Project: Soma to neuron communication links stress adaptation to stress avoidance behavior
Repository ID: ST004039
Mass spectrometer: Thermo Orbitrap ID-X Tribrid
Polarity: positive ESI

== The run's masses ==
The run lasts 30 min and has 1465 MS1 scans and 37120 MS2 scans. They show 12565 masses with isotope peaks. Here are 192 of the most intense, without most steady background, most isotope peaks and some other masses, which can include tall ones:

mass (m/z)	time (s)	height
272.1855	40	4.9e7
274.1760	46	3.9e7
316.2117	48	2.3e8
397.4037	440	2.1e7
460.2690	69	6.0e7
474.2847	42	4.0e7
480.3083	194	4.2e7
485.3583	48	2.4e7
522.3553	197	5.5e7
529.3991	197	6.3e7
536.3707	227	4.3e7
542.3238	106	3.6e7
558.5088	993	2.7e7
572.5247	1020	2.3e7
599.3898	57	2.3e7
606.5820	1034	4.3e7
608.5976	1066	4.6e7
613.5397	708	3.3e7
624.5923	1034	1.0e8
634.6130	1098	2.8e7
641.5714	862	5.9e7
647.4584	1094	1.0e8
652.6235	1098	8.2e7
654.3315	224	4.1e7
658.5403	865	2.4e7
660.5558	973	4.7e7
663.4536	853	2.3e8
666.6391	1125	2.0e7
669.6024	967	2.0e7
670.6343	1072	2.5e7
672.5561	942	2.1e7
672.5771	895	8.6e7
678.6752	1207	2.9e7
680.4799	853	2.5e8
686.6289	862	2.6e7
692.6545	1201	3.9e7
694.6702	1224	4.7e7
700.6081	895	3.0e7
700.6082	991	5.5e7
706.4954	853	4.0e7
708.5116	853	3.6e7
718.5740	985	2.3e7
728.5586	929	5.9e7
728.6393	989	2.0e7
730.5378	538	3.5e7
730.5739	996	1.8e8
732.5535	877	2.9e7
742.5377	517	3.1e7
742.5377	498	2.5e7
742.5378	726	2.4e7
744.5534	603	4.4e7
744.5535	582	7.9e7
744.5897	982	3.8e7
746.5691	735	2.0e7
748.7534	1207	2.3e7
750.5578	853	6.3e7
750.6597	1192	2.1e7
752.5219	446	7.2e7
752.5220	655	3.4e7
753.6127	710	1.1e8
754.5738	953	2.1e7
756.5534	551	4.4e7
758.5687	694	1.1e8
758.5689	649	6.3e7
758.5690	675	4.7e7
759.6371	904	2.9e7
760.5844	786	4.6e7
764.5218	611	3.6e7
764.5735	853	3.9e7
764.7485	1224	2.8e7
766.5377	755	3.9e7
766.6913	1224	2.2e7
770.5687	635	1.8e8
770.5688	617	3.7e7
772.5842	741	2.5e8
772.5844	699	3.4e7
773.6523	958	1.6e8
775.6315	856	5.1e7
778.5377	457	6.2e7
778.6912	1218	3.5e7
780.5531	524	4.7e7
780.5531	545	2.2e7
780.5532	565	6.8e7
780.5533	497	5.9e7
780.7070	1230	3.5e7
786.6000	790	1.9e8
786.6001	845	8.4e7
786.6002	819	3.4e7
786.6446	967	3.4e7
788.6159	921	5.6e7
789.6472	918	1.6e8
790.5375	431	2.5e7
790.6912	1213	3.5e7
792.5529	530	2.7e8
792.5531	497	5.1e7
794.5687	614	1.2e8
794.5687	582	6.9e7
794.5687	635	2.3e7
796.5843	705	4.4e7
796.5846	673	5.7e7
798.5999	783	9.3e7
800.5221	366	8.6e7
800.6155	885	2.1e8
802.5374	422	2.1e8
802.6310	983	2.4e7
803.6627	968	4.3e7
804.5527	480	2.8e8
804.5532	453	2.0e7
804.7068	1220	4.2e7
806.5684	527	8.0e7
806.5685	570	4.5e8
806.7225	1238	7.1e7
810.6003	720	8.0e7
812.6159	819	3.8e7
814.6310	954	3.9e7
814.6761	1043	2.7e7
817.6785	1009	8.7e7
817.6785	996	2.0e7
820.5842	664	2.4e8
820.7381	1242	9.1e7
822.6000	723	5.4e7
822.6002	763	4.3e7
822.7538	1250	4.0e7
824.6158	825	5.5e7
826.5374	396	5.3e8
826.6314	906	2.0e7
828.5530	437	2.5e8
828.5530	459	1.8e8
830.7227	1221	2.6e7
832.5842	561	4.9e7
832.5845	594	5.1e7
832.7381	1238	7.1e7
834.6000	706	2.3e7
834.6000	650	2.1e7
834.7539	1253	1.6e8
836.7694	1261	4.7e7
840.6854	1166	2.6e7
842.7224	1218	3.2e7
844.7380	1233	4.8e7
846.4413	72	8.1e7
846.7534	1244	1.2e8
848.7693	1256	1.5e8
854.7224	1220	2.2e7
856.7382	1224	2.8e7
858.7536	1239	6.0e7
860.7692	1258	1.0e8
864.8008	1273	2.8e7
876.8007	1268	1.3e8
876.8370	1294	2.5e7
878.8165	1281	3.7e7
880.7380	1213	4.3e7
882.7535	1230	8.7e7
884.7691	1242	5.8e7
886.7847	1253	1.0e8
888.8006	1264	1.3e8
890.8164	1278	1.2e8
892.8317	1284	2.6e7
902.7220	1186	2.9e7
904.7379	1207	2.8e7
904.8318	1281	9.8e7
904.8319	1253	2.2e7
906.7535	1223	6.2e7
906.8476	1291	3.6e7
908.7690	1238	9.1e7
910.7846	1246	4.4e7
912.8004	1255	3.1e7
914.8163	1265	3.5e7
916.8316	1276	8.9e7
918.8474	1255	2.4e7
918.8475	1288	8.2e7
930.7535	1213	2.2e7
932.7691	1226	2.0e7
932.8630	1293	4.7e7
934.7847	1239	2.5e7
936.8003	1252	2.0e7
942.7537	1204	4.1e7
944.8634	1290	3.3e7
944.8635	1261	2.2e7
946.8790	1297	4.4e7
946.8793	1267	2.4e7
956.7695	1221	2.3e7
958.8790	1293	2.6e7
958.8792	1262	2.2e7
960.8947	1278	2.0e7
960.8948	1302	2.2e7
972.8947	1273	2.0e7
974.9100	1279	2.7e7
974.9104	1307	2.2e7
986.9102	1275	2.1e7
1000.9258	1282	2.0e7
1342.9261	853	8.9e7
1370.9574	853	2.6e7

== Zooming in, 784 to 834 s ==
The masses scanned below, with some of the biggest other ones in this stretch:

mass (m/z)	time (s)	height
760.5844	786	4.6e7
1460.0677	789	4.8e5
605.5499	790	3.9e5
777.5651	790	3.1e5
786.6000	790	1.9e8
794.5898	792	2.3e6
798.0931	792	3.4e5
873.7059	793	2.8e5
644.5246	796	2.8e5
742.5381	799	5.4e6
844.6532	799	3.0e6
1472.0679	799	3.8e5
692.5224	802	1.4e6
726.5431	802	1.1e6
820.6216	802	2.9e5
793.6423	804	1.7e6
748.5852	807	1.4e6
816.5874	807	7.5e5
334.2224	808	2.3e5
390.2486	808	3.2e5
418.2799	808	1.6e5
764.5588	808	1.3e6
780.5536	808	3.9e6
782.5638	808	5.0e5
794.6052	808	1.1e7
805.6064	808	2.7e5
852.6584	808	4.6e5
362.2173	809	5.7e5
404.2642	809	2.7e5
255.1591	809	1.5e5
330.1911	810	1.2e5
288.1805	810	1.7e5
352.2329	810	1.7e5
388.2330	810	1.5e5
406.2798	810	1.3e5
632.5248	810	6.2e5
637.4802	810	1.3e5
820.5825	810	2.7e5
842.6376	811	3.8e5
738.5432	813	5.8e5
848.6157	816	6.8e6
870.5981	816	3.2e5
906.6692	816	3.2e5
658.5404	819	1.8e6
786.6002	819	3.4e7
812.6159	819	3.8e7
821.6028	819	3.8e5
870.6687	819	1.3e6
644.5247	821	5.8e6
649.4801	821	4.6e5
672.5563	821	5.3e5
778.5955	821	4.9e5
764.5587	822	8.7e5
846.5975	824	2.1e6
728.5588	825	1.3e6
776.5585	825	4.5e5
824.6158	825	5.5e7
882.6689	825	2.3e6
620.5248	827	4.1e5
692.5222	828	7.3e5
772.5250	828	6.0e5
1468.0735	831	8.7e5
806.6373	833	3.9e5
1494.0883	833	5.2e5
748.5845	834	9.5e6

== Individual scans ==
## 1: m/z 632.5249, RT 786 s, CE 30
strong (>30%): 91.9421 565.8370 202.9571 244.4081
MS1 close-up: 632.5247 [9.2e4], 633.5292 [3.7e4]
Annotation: Tentative composition C39H70NO5+. This scan alone may not settle the call. Some main peaks are unassigned, so the spectrum may be mixed.

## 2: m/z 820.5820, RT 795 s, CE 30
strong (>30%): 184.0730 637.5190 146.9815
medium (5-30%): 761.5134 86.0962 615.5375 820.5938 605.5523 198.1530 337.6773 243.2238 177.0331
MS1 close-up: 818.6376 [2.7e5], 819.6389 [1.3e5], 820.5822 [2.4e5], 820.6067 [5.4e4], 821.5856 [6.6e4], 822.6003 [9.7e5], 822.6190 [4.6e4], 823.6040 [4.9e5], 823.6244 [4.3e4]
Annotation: The ion is C45H84NNaO8P+. Another ion of the same compound would help confirm this. Estimated probability 0.98.
Annotated peaks: 637.5190: C42H69O4+; 615.5375: C43H69NO+•; 605.5523: C42H71NO+•; 146.9815: C2H5NaO4P+; 86.0962: C5H12N+

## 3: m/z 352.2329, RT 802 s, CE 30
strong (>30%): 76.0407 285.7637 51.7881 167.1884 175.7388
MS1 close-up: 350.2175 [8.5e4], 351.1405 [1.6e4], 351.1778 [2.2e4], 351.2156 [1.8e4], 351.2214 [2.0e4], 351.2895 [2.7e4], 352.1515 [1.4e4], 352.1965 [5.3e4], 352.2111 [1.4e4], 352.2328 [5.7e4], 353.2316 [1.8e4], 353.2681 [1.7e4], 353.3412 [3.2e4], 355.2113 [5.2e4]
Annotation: Tentative composition C16H34NO7+. Another ion of the same compound would help confirm this. Some main peaks are unassigned, so the spectrum may be mixed. The spectrum may be mixed.

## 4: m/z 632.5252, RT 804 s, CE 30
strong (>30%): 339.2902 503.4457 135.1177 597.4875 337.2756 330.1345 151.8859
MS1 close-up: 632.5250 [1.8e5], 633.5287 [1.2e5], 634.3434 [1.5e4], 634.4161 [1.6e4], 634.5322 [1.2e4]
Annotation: Tentative composition C39H70NO5+.

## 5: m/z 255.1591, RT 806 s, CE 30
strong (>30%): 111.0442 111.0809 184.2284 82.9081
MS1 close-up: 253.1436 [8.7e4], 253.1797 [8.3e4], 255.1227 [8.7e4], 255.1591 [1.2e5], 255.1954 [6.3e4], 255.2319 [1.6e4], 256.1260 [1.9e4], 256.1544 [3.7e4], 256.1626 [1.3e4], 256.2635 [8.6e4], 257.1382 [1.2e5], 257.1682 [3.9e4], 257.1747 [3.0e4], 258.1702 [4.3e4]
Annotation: Tentative composition C14H23O4+. This scan alone may not settle the call. Estimated probability 0.78. The spectrum may be mixed.
Annotated peaks: 111.0809: C7H11O+; 111.0442: C6H7O2+

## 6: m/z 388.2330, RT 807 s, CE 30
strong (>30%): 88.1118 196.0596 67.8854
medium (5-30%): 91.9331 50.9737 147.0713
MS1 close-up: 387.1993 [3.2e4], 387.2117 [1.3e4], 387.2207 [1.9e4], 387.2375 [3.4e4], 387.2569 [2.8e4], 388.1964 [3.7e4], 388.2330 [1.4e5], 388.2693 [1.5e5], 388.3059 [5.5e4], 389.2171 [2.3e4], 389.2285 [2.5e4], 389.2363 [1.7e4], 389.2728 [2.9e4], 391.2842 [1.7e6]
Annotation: Tentative composition C19H34NO7+. Another ion of the same compound would help confirm this. Estimated probability 0.81. The spectrum may be mixed.
Annotated peaks: 196.0596: C9H10NO4+; 88.1118: C5H14N+

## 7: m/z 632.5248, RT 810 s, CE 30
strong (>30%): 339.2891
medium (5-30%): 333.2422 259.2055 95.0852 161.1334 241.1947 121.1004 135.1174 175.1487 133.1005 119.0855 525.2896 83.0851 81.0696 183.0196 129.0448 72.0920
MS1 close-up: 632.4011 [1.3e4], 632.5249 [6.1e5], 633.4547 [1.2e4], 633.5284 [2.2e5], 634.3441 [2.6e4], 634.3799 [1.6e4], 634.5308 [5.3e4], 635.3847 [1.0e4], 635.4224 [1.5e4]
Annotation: Tentative composition C39H70NO5+.
Annotated peaks: 339.2891: C21H39O3+; 333.2422: C21H33O3+; 259.2055: C18H27O+; 241.1947: C18H25+; 175.1487: C13H19+; 135.1174: C10H15+; 133.1005: C10H13+; 121.1004: C9H13+; 119.0855: C9H11+; 95.0852: C7H11+; 83.0851: C6H11+; 81.0696: C6H9+

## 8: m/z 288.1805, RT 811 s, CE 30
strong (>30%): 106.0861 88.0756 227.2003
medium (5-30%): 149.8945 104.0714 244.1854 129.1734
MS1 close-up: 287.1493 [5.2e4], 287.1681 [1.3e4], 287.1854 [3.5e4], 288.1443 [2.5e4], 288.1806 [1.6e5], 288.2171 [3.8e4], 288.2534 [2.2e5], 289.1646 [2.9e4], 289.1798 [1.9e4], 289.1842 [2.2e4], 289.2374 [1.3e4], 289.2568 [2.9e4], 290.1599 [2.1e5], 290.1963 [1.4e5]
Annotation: The ion is C14H26NO5+. This scan alone may not settle the call. Estimated probability 0.96. The spectrum may be mixed.
Annotated peaks: 106.0861: C4H12NO2+; 104.0714: C4H10NO2+; 88.0756: C4H10NO+

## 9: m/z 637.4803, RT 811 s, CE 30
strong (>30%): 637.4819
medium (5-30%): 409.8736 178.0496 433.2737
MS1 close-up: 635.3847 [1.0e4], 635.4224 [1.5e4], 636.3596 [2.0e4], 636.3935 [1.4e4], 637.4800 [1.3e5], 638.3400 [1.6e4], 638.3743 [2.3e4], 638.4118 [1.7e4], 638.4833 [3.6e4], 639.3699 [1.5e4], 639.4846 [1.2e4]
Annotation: The ion is C39H66NaO5+. Another ion of the same compound would help confirm this.

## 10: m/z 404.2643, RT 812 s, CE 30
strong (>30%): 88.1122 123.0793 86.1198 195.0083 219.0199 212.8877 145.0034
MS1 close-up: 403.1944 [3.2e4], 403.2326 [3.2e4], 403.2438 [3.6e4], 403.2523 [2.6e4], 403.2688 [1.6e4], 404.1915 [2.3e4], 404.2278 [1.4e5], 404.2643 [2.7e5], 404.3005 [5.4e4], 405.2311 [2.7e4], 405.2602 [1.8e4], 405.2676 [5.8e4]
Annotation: Tentative composition C20H38NO7+. This scan alone may not settle the call.

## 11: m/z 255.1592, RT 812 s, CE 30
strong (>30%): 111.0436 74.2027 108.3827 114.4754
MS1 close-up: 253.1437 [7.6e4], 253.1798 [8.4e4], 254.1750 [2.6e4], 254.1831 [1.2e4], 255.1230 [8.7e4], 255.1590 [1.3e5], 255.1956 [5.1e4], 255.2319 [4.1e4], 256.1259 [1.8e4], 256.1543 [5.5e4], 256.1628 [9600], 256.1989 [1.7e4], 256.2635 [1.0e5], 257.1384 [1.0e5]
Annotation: Tentative composition C14H23O4+. This scan alone may not settle the call. Some main peaks are unassigned, so the spectrum may be mixed. The spectrum may be mixed.

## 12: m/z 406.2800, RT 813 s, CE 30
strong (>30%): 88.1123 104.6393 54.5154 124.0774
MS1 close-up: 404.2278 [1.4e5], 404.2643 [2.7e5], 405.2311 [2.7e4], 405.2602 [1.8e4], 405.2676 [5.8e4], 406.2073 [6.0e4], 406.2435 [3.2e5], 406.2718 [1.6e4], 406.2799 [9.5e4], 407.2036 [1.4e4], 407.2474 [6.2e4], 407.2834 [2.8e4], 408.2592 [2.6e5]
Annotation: Tentative composition C20H40NO7+. This scan alone may not settle the call. Some main peaks are unassigned, so the spectrum may be mixed. The spectrum may be mixed.

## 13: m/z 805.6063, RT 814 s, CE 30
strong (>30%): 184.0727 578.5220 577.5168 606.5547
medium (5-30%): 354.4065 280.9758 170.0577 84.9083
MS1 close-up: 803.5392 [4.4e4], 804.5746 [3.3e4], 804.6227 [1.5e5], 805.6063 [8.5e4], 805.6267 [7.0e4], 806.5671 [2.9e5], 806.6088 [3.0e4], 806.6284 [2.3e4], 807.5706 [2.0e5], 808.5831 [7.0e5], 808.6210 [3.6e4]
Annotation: Tentative composition C43H86N2O9P+. Estimated probability 0.59.
Annotated peaks: 577.5168: C37H69O4+; 184.0727: C5H15NO4P+; 170.0577: C4H13NO4P+

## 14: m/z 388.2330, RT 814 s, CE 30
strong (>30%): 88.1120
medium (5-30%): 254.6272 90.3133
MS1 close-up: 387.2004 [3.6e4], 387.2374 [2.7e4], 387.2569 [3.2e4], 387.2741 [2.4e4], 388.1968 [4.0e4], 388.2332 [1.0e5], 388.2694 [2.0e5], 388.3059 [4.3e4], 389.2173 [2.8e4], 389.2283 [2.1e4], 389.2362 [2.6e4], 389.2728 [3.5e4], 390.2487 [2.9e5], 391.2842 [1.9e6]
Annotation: Tentative composition C19H34NO7+. Another ion of the same compound would help confirm this. Estimated probability 0.73. The spectrum may be mixed.
Annotated peaks: 88.1120: C5H14N+

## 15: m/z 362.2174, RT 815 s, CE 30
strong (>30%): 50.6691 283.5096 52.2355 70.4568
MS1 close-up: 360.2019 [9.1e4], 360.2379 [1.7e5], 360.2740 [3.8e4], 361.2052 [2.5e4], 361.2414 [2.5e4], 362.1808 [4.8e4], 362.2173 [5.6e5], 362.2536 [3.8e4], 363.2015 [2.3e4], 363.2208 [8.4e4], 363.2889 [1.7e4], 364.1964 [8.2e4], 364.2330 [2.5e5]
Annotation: Tentative composition C17H32NO7+. This scan alone may not settle the call. Some main peaks are unassigned, so the spectrum may be mixed.

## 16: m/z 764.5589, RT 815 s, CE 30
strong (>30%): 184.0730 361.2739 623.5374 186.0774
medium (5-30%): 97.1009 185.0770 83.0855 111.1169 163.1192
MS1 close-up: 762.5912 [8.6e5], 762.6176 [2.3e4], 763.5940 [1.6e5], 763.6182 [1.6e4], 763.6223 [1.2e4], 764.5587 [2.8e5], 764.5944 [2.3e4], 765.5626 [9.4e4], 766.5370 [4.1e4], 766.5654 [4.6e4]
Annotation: Tentative composition C44H79NO7P+. Estimated probability 0.82.
Annotated peaks: 623.5374: C42H71O3+; 361.2739: C23H37O3+; 184.0730: C5H15NO4P+; 111.1169: C8H15+; 97.1009: C7H13+; 83.0855: C6H11+

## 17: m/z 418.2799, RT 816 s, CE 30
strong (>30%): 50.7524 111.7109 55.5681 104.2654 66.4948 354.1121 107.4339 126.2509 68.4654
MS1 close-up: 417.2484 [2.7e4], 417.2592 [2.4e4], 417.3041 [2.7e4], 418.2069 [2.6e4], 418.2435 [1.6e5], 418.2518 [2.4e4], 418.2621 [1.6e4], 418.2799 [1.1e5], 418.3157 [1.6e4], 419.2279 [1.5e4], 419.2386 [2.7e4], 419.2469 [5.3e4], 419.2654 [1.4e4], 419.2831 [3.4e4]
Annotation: Tentative composition C21H40NO7+. This scan alone may not settle the call. Some main peaks are unassigned, so the spectrum may be mixed. The spectrum may be mixed.

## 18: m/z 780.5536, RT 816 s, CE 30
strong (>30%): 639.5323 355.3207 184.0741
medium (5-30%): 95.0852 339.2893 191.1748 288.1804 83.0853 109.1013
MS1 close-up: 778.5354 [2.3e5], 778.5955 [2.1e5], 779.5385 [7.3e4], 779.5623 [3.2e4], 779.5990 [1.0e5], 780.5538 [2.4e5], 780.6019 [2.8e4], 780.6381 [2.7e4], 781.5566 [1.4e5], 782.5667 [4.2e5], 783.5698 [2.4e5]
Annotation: The ion is C44H79NO8P+. Estimated probability 1.00.
Annotated peaks: 639.5323: C42H71O4+; 355.3207: C22H43O3+; 339.2893: C21H39O3+; 288.1804: C14H26NO5+; 109.1013: C8H13+; 95.0852: C7H11+; 83.0853: C6H11+

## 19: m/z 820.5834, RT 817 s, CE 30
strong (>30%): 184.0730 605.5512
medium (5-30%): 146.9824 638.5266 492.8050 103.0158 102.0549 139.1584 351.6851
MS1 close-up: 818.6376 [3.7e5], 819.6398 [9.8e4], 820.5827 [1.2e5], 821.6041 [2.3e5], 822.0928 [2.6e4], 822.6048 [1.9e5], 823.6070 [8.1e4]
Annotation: The ion is C45H84NNaO8P+. Another ion of the same compound would help confirm this. Estimated probability 0.98.
Annotated peaks: 605.5512: C42H71NO+•; 146.9824: C2H5NaO4P+; 103.0158: C5H4NaO+; 102.0549: C4H8NO2+

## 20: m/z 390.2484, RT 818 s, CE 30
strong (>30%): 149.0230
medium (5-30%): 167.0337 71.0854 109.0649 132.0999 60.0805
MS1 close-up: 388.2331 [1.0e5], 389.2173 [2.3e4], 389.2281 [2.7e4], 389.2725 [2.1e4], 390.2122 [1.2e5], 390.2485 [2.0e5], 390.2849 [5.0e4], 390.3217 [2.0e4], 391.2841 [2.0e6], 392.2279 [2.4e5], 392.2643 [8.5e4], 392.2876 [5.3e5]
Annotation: By mass alone: 109.0649 C7H9O+, 71.0854 C5H11+, 60.0805 C3H10N+.

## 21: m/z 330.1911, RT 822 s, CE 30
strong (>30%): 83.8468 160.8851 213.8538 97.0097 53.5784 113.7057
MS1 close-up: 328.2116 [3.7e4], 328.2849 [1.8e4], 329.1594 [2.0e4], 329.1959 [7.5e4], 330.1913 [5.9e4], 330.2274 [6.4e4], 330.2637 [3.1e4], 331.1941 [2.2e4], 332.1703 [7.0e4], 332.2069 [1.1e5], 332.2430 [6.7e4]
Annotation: Tentative composition C16H28NO6+. This scan alone may not settle the call. Some main peaks are unassigned, so the spectrum may be mixed. The spectrum may be mixed.

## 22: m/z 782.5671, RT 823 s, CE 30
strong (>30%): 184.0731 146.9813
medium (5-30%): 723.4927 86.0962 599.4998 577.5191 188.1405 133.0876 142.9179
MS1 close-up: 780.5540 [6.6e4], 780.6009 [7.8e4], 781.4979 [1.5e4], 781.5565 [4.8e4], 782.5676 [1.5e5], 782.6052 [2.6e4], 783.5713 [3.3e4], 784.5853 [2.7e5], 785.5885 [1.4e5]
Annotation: Tentative composition C42H82NNaO8P+. Estimated probability 0.79. Class: Glycerophospholipids.
Annotated peaks: 723.4927: C39H73NaO8P+ (loss of C3H9N); 599.4998: C37H68NaO4+; 577.5191: C37H69O4+; 188.1405: C11H19NNa+; 146.9813: C2H5NaO4P+; 86.0962: C5H12N+

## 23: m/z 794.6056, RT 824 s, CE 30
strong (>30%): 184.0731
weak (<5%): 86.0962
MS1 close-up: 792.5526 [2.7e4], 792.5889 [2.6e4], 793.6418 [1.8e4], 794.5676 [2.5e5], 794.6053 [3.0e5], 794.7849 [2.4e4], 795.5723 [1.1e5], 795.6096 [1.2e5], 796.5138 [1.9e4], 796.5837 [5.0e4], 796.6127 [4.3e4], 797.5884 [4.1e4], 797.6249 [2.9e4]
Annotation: Lipid: PC O-38:5 (C46H84NO7P, [M+H]+).
Annotated peaks: 184.0731: C5H15NO4P+; 86.0962: C5H12N+

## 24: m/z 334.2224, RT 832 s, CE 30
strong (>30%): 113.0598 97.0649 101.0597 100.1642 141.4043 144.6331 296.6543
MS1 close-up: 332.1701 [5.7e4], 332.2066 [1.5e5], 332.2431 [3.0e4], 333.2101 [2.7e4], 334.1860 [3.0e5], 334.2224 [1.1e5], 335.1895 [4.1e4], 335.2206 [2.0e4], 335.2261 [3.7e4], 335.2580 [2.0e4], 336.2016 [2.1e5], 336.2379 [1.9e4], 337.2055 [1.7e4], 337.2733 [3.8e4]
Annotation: Tentative composition C16H32NO6+. Estimated probability 0.81. The spectrum may be mixed.
Annotated peaks: 113.0598: C6H9O2+; 101.0597: C5H9O2+; 97.0649: C6H9O+

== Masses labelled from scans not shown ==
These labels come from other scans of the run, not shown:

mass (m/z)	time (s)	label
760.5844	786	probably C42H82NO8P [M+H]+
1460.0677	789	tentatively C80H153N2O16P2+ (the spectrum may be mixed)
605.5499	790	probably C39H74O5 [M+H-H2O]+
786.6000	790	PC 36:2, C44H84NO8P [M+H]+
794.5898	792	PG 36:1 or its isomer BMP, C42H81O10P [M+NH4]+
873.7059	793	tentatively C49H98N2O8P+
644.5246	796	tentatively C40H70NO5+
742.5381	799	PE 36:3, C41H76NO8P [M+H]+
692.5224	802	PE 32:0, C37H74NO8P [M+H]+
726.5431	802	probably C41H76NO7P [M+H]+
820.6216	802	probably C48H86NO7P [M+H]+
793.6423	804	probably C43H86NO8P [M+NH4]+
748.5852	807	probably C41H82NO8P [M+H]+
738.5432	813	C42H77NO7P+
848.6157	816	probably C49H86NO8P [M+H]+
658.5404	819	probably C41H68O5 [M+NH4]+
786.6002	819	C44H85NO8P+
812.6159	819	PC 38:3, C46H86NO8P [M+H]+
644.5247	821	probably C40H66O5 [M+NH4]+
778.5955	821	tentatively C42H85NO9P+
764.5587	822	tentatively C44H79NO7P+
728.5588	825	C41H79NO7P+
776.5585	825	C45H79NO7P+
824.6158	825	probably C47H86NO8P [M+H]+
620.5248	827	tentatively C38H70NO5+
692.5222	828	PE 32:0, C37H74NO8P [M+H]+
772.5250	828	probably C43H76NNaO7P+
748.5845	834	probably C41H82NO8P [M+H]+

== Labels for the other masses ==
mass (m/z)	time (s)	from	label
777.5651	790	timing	probably [M+H]+ of the molecule that gives 794.5898 (PG 36:1 or its isomer BMP)
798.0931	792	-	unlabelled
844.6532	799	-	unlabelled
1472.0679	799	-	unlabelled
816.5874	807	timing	probably [M+Na]+ of the molecule that gives 794.6052 (PC O-38:5)
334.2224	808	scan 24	tentatively C16H32NO6+ (the spectrum may be mixed)
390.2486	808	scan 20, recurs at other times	unlabelled (perhaps background, or a peak's tail)
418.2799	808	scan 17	tentatively C21H40NO7+ (the spectrum may be mixed)
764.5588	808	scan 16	tentatively C44H79NO7P+
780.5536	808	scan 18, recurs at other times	C44H79NO8P+ (perhaps background, or a peak's tail)
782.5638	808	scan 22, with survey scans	probably an isotope peak of 780.5536, and not the ion that its scan alone suggests
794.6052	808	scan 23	PC O-38:5, C46H84NO7P [M+H]+
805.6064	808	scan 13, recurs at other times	tentatively C43H86N2O9P+ (perhaps background, or a peak's tail)
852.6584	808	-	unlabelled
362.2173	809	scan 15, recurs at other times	tentatively C17H32NO7+ (the spectrum may be mixed) (perhaps background, or a peak's tail)
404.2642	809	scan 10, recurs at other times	tentatively C20H38NO7+ (perhaps background, or a peak's tail)
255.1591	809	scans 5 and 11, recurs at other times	tentatively C14H23O4+ (the spectrum may be mixed) (perhaps background, or a peak's tail)
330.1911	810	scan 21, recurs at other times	tentatively C16H28NO6+ (the spectrum may be mixed) (perhaps background, or a peak's tail)
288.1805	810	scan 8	probably C14H26NO5+ (the spectrum may be mixed)
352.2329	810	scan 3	tentatively C16H34NO7+ (the spectrum may be mixed)
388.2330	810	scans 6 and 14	tentatively C19H34NO7+ (the spectrum may be mixed)
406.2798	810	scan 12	tentatively C20H40NO7+ (the spectrum may be mixed)
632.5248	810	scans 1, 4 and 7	tentatively C39H70NO5+ (the spectrum may be mixed)
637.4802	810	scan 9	probably C39H66NaO5+
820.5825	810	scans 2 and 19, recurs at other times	probably C45H84NNaO8P+ (perhaps background, or a peak's tail)
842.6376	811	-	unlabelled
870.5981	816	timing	probably [M+Na]+ of the molecule that gives 848.6157 (C49H86NO8P)
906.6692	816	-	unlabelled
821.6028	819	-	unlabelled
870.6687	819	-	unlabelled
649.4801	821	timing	probably [M+Na]+ of the molecule that gives 644.5247 (C40H66O5)
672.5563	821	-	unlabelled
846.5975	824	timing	probably [M+Na]+ of the molecule that gives 824.6158 (C47H86NO8P)
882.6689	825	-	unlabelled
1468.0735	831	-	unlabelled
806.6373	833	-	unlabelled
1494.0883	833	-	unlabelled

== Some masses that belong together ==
- At 792 s, 2 masses probably come from one molecule, PG 36:1 or its isomer BMP (C42H81O10P): 794.5898 [M+NH4]+ and 777.5651 [M+H]+.
- At 808 s, 2 masses probably come from one molecule, PC O-38:5 (C46H84NO7P): 794.6052 [M+H]+ and 816.5874 [M+Na]+.
- At 816 s, 2 masses probably come from one molecule, C49H86NO8P: 848.6157 [M+H]+ and 870.5981 [M+Na]+.
- At 821 s, 2 masses probably come from one molecule, C40H66O5: 644.5247 [M+NH4]+ and 649.4801 [M+Na]+.
- At 825 s, 2 masses probably come from one molecule, C47H86NO8P: 824.6158 [M+H]+ and 846.5975 [M+Na]+.